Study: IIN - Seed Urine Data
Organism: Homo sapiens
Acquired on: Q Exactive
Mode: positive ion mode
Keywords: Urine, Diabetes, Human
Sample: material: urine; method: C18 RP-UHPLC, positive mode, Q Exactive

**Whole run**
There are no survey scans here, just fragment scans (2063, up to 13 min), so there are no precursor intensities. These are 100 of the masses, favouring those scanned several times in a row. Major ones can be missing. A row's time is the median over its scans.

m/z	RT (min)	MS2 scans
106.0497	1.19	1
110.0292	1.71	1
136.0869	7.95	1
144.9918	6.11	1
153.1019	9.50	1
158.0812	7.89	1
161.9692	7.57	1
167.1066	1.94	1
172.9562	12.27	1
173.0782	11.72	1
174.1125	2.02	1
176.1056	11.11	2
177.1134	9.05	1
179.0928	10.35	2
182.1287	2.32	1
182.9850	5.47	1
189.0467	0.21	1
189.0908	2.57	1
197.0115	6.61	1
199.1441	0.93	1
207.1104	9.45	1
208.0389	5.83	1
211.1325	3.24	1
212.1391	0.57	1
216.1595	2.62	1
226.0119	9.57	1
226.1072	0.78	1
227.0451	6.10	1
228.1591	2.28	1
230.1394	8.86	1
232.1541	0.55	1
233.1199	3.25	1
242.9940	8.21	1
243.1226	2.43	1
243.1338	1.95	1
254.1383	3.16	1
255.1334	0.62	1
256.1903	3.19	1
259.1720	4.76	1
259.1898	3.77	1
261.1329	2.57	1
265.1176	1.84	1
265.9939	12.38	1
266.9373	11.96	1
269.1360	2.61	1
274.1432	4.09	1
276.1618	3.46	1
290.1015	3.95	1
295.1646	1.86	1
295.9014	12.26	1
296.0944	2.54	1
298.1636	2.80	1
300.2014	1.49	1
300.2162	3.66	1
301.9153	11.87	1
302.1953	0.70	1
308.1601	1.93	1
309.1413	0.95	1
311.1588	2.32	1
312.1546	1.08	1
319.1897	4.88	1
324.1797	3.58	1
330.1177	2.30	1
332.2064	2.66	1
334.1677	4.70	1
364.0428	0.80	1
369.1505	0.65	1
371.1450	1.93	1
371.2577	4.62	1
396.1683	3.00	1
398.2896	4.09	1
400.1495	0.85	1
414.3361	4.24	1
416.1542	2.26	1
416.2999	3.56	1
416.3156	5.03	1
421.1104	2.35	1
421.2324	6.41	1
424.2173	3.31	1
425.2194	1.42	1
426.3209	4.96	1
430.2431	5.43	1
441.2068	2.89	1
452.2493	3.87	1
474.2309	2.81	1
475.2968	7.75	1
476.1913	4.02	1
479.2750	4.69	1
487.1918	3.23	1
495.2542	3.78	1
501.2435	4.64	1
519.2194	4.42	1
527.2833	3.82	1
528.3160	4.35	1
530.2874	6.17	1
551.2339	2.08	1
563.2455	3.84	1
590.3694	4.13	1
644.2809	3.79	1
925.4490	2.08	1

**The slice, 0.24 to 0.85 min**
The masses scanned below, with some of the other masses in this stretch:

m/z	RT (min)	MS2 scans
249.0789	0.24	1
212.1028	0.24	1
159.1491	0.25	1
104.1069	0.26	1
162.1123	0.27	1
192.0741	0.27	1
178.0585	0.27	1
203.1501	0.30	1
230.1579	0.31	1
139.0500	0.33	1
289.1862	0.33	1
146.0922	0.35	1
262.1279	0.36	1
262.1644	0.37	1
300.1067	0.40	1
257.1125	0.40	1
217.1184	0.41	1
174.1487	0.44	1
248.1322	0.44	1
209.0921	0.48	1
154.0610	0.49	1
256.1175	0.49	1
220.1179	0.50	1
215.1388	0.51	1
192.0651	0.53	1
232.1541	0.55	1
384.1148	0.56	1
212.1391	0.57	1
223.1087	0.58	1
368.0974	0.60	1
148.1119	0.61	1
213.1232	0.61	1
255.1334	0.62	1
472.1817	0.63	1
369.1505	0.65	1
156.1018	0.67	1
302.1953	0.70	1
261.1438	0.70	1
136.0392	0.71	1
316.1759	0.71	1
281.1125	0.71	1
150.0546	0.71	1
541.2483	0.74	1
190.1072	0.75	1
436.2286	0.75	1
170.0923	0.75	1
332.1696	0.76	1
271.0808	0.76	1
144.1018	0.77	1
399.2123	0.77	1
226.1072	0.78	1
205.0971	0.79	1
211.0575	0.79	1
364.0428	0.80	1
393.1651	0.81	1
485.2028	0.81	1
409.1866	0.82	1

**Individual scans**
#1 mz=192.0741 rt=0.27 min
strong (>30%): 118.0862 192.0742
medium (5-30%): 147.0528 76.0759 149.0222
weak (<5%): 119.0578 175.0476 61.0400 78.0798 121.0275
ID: Composition C7H11N3NaO2+; not identified further. Some main peaks are unassigned, so the spectrum may be mixed.

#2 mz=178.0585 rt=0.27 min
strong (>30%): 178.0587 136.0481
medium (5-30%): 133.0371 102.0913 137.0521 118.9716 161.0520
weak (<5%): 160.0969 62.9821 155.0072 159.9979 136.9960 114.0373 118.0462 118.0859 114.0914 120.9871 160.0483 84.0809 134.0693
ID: Likely histidine, NC(Cc1c[nH]cn1)C(=O)O (C6H9N3O2, [M+Na]+). Likely class: Carboxylic acids and derivatives.
Fragment ions: 133.0371 = C5H6N2NaO+ (CH3NO lost); 136.0481 = C4H7N3NaO+ (C2H2O lost); 178.0587 = C6H9N3NaO2+ precursor
Candidates for C6H9N3O2 [M+Na]+, with the chance of each: histidine, NC(Cc1c[nH]cn1)C(=O)O (79%); NC(Cc1cn2n1C2)C(=O)O (3%); other (18%)

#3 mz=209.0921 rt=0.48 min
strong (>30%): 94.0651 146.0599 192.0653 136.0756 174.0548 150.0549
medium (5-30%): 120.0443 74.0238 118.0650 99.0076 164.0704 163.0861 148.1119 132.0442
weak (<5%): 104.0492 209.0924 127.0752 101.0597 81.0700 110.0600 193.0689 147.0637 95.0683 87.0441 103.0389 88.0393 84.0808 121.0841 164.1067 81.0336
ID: Kynurenine, C10H12N2O3, [M+H]+, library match (level 2). SMILES C(N)(CC(=O)c1ccccc1N)C(=O)O. (Organic oxygen compounds / Organooxygen compounds).
Fragment ions: 74.0238 = C2H4NO2+; 88.0393 = C3H6NO2+; 94.0651 = C6H8N+; 99.0076 = C4H3O3+; 104.0492 = C7H6N+; 118.0650 = C8H8N+ (C2H5NO3 lost); 120.0443 = C7H6NO+ (C3H7NO2 lost); 132.0442 = C8H6NO+ (C2H7NO2 lost); 136.0756 = C8H10NO+ (C2H3NO2 lost); 146.0599 = C9H8NO+ (CH5NO2 lost); 150.0549 = C8H8NO2+ (C2H5NO lost); 163.0861 = C9H11N2O+ (CH2O2 lost); 164.0704 = C9H10NO2+ (CH3NO lost); 174.0548 = C10H8NO2+ (H2O + NH3 lost); 192.0653 = C10H10NO3+ (NH3 lost); 209.0924 = C10H13N2O3+ precursor

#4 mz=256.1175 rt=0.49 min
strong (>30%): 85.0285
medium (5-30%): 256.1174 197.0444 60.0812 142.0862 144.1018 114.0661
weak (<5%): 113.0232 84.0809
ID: Composition C12H18NO5+; not identified further.
Fragment ions: 60.0812 = C3H10N+; 85.0285 = C4H5O2+; 142.0862 = C7H12NO2+; 144.1018 = C7H14NO2+; 197.0444 = C9H9O5+ (C3H9N lost); 256.1174 = C12H18NO5+ precursor

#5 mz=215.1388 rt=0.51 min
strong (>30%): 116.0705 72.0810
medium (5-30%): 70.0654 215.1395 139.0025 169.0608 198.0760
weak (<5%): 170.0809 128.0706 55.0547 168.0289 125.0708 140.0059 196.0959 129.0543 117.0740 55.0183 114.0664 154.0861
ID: C10H18N2O3, seen as [M+H]+. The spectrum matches Valylproline, CC(C)C(N)C(=O)N1CCCC1C(=O)O (MSI level 2).
Fragment ions: 55.0547 = C4H7+; 70.0654 = C4H8N+ pyrrolinium (proline/pyrrolidine immonium); 72.0810 = C4H10N+ valine immonium; 116.0705 = C5H10NO2+ (C5H9NO lost); 125.0708 = C6H9N2O+ (C4H10O2 lost); 170.0809 = C8H12NO3+ (C2H7N lost); 215.1395 = C10H19N2O3+ precursor

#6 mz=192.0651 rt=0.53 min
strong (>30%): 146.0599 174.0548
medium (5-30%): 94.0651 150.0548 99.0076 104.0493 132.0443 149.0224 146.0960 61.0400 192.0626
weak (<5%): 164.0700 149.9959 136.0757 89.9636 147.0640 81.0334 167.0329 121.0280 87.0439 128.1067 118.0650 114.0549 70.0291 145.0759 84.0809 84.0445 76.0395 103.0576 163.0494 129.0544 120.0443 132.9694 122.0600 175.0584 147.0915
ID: Comes out with scan 3, and the two masses fit one molecule, C10H12N2O3, as [M+H]+ there and [M+H-NH3]+ here. That would make the ion C10H10NO3+.
Fragment ions: 81.0334 = C5H5O+; 94.0651 = C6H8N+ (C4H2O3 lost); 99.0076 = C4H3O3+ (C6H7N lost); 104.0493 = C7H6N+ (C3H4O3 lost); 132.0443 = C8H6NO+ (C2H4O2 lost); 136.0757 = C8H10NO+ (C2O2 lost); 146.0599 = C9H8NO+ (CH2O2 lost); 149.0224 = C8H5O3+ (C2H5N lost); 150.0548 = C8H8NO2+ (C2H2O lost); 164.0700 = C9H10NO2+ (CO lost); 174.0548 = C10H8NO2+ (H2O lost)

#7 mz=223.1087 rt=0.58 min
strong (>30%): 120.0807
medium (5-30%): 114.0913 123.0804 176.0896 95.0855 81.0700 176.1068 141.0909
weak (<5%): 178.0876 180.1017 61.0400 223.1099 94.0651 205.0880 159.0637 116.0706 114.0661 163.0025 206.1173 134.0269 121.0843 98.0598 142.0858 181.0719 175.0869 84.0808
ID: Likely formula C11H14N2O3 ([M+H]+, ion C11H15N2O3+). Likely class: Carboxylic acids and derivatives.
Fragment ions: 81.0700 = C6H9+; 94.0651 = C6H8N+; 95.0855 = C7H11+; 114.0913 = C6H12NO+; 120.0807 = C8H10N+; 123.0804 = C8H11O+; 141.0909 = C8H13O2+ (C3H2N2O lost); 180.1017 = C10H14NO2+ (HNCO lost); 223.1099 = C11H15N2O3+ precursor

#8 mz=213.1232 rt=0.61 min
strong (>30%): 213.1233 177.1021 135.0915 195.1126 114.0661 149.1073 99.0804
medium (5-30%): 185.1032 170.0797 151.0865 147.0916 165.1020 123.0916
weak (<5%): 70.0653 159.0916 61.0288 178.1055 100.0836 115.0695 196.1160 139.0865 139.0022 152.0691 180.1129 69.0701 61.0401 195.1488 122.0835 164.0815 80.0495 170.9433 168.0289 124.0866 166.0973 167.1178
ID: Likely formula C10H16N2O3 ([M+H]+, ion C10H17N2O3+). Likely class: Diazines.
Fragment ions: 61.0288 = C2H5O2+; 70.0653 = C4H8N+; 99.0804 = C6H11O+; 123.0916 = C7H11N2+ (C3H6O3 lost); 135.0915 = C8H11N2+ (C2H6O3 lost); 147.0916 = C9H11N2+; 149.1073 = C9H13N2+ (CH2O2 + H2O lost); 151.0865 = C8H11N2O+ (C2H6O2 lost); 159.0916 = C10H11N2+ (3 H2O lost); 165.1020 = C9H13N2O+ (CH4O2 lost); 177.1021 = C10H13N2O+ (2 H2O lost); 195.1126 = C10H15N2O2+ (H2O lost); 213.1233 = C10H17N2O3+ precursor

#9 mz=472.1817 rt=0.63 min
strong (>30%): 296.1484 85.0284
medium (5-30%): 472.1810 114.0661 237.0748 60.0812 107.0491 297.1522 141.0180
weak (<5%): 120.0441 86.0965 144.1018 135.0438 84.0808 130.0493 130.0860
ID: Likely formula C21H29NO11 ([M+H]+, ion C21H30NO11+). Likely class: Organooxygen compounds.
Fragment ions: 60.0812 = C3H10N+; 85.0284 = C4H5O2+; 86.0965 = C5H12N+; 107.0491 = C7H7O+; 120.0441 = C7H6NO+; 141.0180 = C6H5O4+; 237.0748 = C12H13O5+; 296.1484 = C15H22NO5+; 472.1810 = C21H30NO11+ precursor
Candidates for C21H29NO11 [M+H]+, with the chance of each: C[N+](C)(C)CC(CC(=O)[O-])OC(=O)Cc1ccccc1OC1OC(C(=O)O)C(O)C(O)C1O (in silico) (11%); other (89%)

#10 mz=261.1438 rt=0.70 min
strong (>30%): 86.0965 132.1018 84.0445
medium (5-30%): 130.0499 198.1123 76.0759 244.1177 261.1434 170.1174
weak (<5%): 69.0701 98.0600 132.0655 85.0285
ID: gamma-Glutamylleucine, C11H20N2O5, [M+H]+, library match (level 2). SMILES CC(C)CC(NC(=O)CCC(N)C(=O)O)C(=O)O Stereochemistry is not determined. (Carboxylic acids and derivatives).
Fragment ions: 84.0445 = C4H6NO+; 86.0965 = C5H12N+; 130.0499 = C5H8NO3+; 132.1018 = C6H14NO2+; 170.1174 = C9H16NO2+ (C2H5NO3 lost); 198.1123 = C10H16NO3+ (CH5NO2 lost); 244.1177 = C11H18NO5+ (NH3 lost); 261.1434 = C11H21N2O5+ precursor

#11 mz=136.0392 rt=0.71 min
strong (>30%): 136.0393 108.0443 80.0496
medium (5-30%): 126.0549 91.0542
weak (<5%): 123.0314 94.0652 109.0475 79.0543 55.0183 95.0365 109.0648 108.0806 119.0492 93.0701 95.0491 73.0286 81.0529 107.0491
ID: Composition C7H6NO2+; not identified further. Likely class: Benzene and substituted derivatives.
Fragment ions: 80.0496 = C5H6N+ (C2O2 lost); 108.0443 = C6H6NO+ (CO lost); 136.0393 = C7H6NO2+ precursor

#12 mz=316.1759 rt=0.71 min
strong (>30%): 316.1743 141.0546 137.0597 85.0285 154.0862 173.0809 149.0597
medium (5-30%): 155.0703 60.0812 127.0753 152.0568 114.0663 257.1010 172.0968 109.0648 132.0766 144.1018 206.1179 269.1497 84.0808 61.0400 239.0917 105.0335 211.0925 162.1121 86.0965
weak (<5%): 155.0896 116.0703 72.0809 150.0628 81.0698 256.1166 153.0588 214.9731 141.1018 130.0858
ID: [M+H]+ of CAR 8:2;O2, C15H25NO6 (rule-based lipid annotation). Only the carbons, unsaturation and extra oxygens of the chain are known.
Fragment ions: 60.0812 = C3H10N+; 72.0809 = C4H10N+; 81.0698 = C6H9+; 84.0808 = C5H10N+; 85.0285 = C4H5O2+; 86.0965 = C5H12N+; 105.0335 = C7H5O+; 109.0648 = C7H9O+; 116.0703 = C5H10NO2+; 127.0753 = C7H11O2+; 130.0858 = C6H12NO2+; 137.0597 = C8H9O2+; 141.0546 = C7H9O3+; 144.1018 = C7H14NO2+; 149.0597 = C9H9O2+; 154.0862 = C8H12NO2+; 155.0703 = C8H11O3+; 162.1121 = C7H16NO3+; 172.0968 = C8H14NO3+; 173.0809 = C8H13O4+; 206.1179 = C12H16NO2+; 239.0917 = C12H15O5+; 257.1010 = C12H17O6+ (C3H9N lost); 316.1743 = C15H26NO6+ precursor

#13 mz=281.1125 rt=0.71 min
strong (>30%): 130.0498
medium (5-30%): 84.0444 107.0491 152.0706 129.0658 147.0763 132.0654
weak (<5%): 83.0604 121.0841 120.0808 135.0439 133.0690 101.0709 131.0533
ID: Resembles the [M+H]+ spectrum of a known compound (NC(=O)CCC(NC(=O)CCc1ccccc1)C(=O)O, m/z 279.1339); the precursor differs by +O -CH2. Formula C13H16N2O5, [M+H]+.
Fragment ions: 83.0604 = C4H7N2+; 84.0444 = C4H6NO+; 101.0709 = C4H9N2O+; 107.0491 = C7H7O+; 129.0658 = C5H9N2O2+; 130.0498 = C5H8NO3+; 135.0439 = C8H7O2+; 147.0763 = C5H11N2O3+; 152.0706 = C8H10NO2+

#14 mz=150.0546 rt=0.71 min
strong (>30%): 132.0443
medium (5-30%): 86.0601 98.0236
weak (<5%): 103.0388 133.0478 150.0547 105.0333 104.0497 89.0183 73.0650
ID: Composition C8H8NO2+; not identified further.
Fragment ions: 98.0236 = C4H4NO2+ (C4H4 lost); 132.0443 = C8H6NO+ (H2O lost); 150.0547 = C8H8NO2+ precursor

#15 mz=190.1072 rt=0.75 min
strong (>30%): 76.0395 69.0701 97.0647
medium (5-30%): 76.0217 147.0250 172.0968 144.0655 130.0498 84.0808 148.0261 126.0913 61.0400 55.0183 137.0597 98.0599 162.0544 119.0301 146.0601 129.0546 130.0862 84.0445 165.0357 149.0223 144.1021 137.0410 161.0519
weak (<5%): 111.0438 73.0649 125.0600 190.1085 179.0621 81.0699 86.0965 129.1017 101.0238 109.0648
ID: Composition C8H16NO4+; not identified further. Likely class: Carboxylic acids and derivatives.
Fragment ions: 55.0183 = C3H3O+; 69.0701 = C5H9+; 73.0649 = C4H9O+; 76.0395 = C2H6NO2+; 81.0699 = C6H9+; 84.0445 = C4H6NO+; 84.0808 = C5H10N+; 86.0965 = C5H12N+; 97.0647 = C6H9O+ (C2H7NO3 lost); 98.0599 = C5H8NO+ (C3H8O3 lost); 111.0438 = C6H7O2+; 125.0600 = C7H9O2+; 126.0913 = C7H12NO+ (CH2O2 + H2O lost); 129.0546 = C6H9O3+ (C2H7NO lost); 130.0498 = C5H8NO3+ (C3H8O lost); 130.0862 = C6H12NO2+ (C2H4O2 lost); 137.0597 = C8H9O2+ (2 H2O + NH3 lost); 144.0655 = C6H10NO3+ (C2H6O lost); 144.1021 = C7H14NO2+ (CH2O2 lost); 172.0968 = C8H14NO3+ (H2O lost); 190.1085 = C8H16NO4+ precursor

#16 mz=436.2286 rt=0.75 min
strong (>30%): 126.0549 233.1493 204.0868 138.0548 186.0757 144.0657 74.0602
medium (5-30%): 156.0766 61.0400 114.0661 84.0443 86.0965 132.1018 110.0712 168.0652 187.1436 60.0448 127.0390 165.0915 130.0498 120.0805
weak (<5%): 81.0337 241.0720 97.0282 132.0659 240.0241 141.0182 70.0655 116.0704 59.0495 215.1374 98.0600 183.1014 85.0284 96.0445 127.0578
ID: Likely formula C18H33N3O9 ([M+H]+, ion C18H34N3O9+). Likely class: Organooxygen compounds.
Fragment ions: 60.0448 = C2H6NO+; 74.0602 = C3H8NO+; 81.0337 = C5H5O+; 84.0443 = C4H6NO+; 86.0965 = C5H12N+; 97.0282 = C5H5O2+; 110.0712 = C5H8N3+; 114.0661 = C4H8N3O+; 120.0805 = C8H10N+; 126.0549 = C6H8NO2+; 127.0390 = C6H7O3+; 130.0498 = C5H8NO3+; 132.0659 = C5H10NO3+; 132.1018 = C6H14NO2+; 138.0548 = C7H8NO2+; 141.0182 = C6H5O4+; 144.0657 = C6H10NO3+; 156.0766 = C6H10N3O2+; 165.0915 = C10H13O2+; 168.0652 = C8H10NO3+; 186.0757 = C8H12NO4+; 187.1436 = C9H19N2O2+; 204.0868 = C8H14NO5+; 233.1493 = C10H21N2O4+
Candidates for C18H33N3O9 [M+H]+, with the chance of each: CC(=O)NC1C(OC(C)C(N)C(=O)NC(CC(C)C)C(=O)O)OC(CO)C(O)C1O (in silico) (10%); CCC(C)C(NC(=O)C(N)C(C)OC1OC(CO)C(O)C(O)C1NC(C)=O)C(=O)O (in silico) (6%); other (84%)

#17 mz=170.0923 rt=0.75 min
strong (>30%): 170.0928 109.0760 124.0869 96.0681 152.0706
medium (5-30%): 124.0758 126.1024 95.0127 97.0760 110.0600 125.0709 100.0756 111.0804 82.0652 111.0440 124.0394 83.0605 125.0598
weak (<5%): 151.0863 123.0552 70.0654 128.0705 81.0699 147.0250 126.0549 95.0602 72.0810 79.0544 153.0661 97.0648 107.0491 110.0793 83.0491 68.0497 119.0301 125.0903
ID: Composition C7H12N3O2+; not identified further.
Fragment ions: 70.0654 = C4H8N+; 72.0810 = C4H10N+ (C3H2N2O2 lost); 81.0699 = C6H9+ (CH3N3O2 lost); 82.0652 = C5H8N+ (C2H4N2O2 lost); 83.0605 = C4H7N2+ (C3H5NO2 lost); 95.0127 = C5H3O2+ (C2H9N3 lost); 95.0602 = C5H7N2+ (C2H5NO2 lost); 97.0760 = C5H9N2+ (C2H3NO2 lost); 100.0756 = C5H10NO+ (C2H2N2O lost); 109.0760 = C6H9N2+ (CH3NO2 lost); 110.0600 = C6H8NO+ (CH4N2O lost); 111.0440 = C6H7O2+ (CH5N3 lost); 123.0552 = C6H7N2O+ (CH5NO lost); 124.0394 = C6H6NO2+ (CH6N2 lost); 124.0869 = C6H10N3+ (CH2O2 lost); 125.0709 = C6H9N2O+ (CH3NO lost); 126.0549 = C6H8NO2+ (CH4N2 lost); 126.1024 = C6H12N3+ (CO2 lost); 128.0705 = C6H10NO2+ (CH2N2 lost); 170.0928 = C7H12N3O2+ precursor

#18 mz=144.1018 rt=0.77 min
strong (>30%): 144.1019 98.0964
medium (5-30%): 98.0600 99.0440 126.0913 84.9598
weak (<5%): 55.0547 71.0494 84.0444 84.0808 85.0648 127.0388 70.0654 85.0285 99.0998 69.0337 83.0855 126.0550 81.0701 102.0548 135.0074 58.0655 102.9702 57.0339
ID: Composition C7H14NO2+; not identified further.
Fragment ions: 55.0547 = C4H7+ (C3H7NO2 lost); 70.0654 = C4H8N+ (C3H6O2 lost); 71.0494 = C4H7O+ (C3H7NO lost); 84.0444 = C4H6NO+ (C3H8O lost); 84.0808 = C5H10N+ (C2H4O2 lost); 85.0648 = C5H9O+ (C2H5NO lost); 98.0600 = C5H8NO+ (C2H6O lost); 98.0964 = C6H12N+ (CH2O2 lost); 99.0440 = C5H7O2+ (C2H7N lost); 126.0913 = C7H12NO+ (H2O lost); 144.1019 = C7H14NO2+ precursor

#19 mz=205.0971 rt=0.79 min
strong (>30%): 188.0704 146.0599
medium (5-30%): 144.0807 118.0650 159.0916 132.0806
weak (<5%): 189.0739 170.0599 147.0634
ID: [M+H]+, C11H12N2O2, NC(Cc1c[nH]c2ccccc12)C(=O)O, Tryptophan [level 2] The spectrum does not separate it from O=C(O)CNCc1c[nH]c2ccccc12.
Fragment ions: 118.0650 = C8H8N+ (C3H5NO2 lost); 132.0806 = C9H10N+ (C2H3NO2 lost); 144.0807 = C10H10N+ (CH3NO2 lost); 146.0599 = C9H8NO+ (C2H5NO lost); 159.0916 = C10H11N2+ (CH2O2 lost); 170.0599 = C11H8NO+ (H2O + NH3 lost); 188.0704 = C11H10NO2+ (NH3 lost)

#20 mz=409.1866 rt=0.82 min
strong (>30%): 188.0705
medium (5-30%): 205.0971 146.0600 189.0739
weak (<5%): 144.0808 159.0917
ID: Appears at about the same time as scan 19, and together they fit one molecule, C11H12N2O2, as [M+H]+ there and [2M+H]+ here. That would make the ion C22H25N4O4+.
Fragment ions: 146.0600 = C9H8NO+; 188.0705 = C11H10NO2+; 205.0971 = C11H13N2O2+

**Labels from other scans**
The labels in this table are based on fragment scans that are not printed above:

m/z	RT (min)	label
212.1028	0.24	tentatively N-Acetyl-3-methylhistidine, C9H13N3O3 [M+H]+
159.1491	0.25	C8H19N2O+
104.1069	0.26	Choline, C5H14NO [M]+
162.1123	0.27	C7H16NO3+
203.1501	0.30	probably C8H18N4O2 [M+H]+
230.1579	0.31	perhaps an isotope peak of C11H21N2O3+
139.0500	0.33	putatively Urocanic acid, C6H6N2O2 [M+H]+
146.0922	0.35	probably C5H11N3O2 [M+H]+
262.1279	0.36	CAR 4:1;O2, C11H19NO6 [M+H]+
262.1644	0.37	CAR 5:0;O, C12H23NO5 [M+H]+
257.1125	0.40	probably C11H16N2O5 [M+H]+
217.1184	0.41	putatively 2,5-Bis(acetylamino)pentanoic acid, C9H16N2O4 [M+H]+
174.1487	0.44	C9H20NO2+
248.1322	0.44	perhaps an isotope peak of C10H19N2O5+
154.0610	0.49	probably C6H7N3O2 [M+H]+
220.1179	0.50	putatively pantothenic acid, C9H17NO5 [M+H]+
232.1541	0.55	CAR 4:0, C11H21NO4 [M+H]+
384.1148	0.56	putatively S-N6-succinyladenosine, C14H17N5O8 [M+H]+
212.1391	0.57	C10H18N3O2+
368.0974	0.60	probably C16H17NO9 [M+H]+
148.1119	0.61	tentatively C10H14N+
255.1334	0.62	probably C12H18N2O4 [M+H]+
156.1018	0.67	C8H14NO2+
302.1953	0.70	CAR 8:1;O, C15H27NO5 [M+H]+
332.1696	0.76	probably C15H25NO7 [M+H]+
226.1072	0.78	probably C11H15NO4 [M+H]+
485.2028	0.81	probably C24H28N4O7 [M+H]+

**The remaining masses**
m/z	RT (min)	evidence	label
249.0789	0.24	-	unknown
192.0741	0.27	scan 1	probably C7H11N3NaO2+ (the spectrum may be mixed)
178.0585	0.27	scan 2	likely histidine, C6H9N3O2 [M+Na]+
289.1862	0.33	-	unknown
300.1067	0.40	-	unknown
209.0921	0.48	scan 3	putatively Kynurenine, C10H12N2O3 [M+H]+
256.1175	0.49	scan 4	C12H18NO5+
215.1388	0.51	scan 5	putatively Valylproline, C10H18N2O3 [M+H]+
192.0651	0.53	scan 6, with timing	probably [M+H-NH3]+ of the molecule that gives 209.0921 (putatively Kynurenine)
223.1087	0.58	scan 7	probably C11H14N2O3 [M+H]+
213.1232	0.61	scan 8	probably C10H16N2O3 [M+H]+
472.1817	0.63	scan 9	probably C21H29NO11 [M+H]+
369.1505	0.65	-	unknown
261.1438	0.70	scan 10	putatively gamma-Glutamylleucine or an isomer, C11H20N2O5 [M+H]+
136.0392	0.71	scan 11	C7H6NO2+
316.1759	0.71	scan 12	CAR 8:2;O2, C15H25NO6 [M+H]+
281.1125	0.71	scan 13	probably C13H16N2O5 [M+H]+
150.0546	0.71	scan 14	C8H8NO2+
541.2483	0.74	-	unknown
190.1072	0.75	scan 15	C8H16NO4+
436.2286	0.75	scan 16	probably C18H33N3O9 [M+H]+
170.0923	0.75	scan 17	C7H12N3O2+
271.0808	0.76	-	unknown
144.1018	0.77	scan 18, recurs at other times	C7H14NO2+ (perhaps background, or a peak's tail)
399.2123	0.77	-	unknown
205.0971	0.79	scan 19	putatively Tryptophan or an isomer, C11H12N2O2 [M+H]+
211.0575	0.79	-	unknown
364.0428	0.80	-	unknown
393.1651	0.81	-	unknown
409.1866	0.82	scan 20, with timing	probably [2M+H]+ of the molecule that gives 205.0971 (putatively Tryptophan or an isomer)

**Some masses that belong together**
- At 0.48 min, 2 masses probably come from one molecule, putatively Kynurenine (C10H12N2O3): 209.0921 [M+H]+ and 192.0651 [M+H-NH3]+.
- At 0.79 min, 2 masses probably come from one molecule, putatively Tryptophan or an isomer (C11H12N2O2): 205.0971 [M+H]+ and 409.1866 [2M+H]+.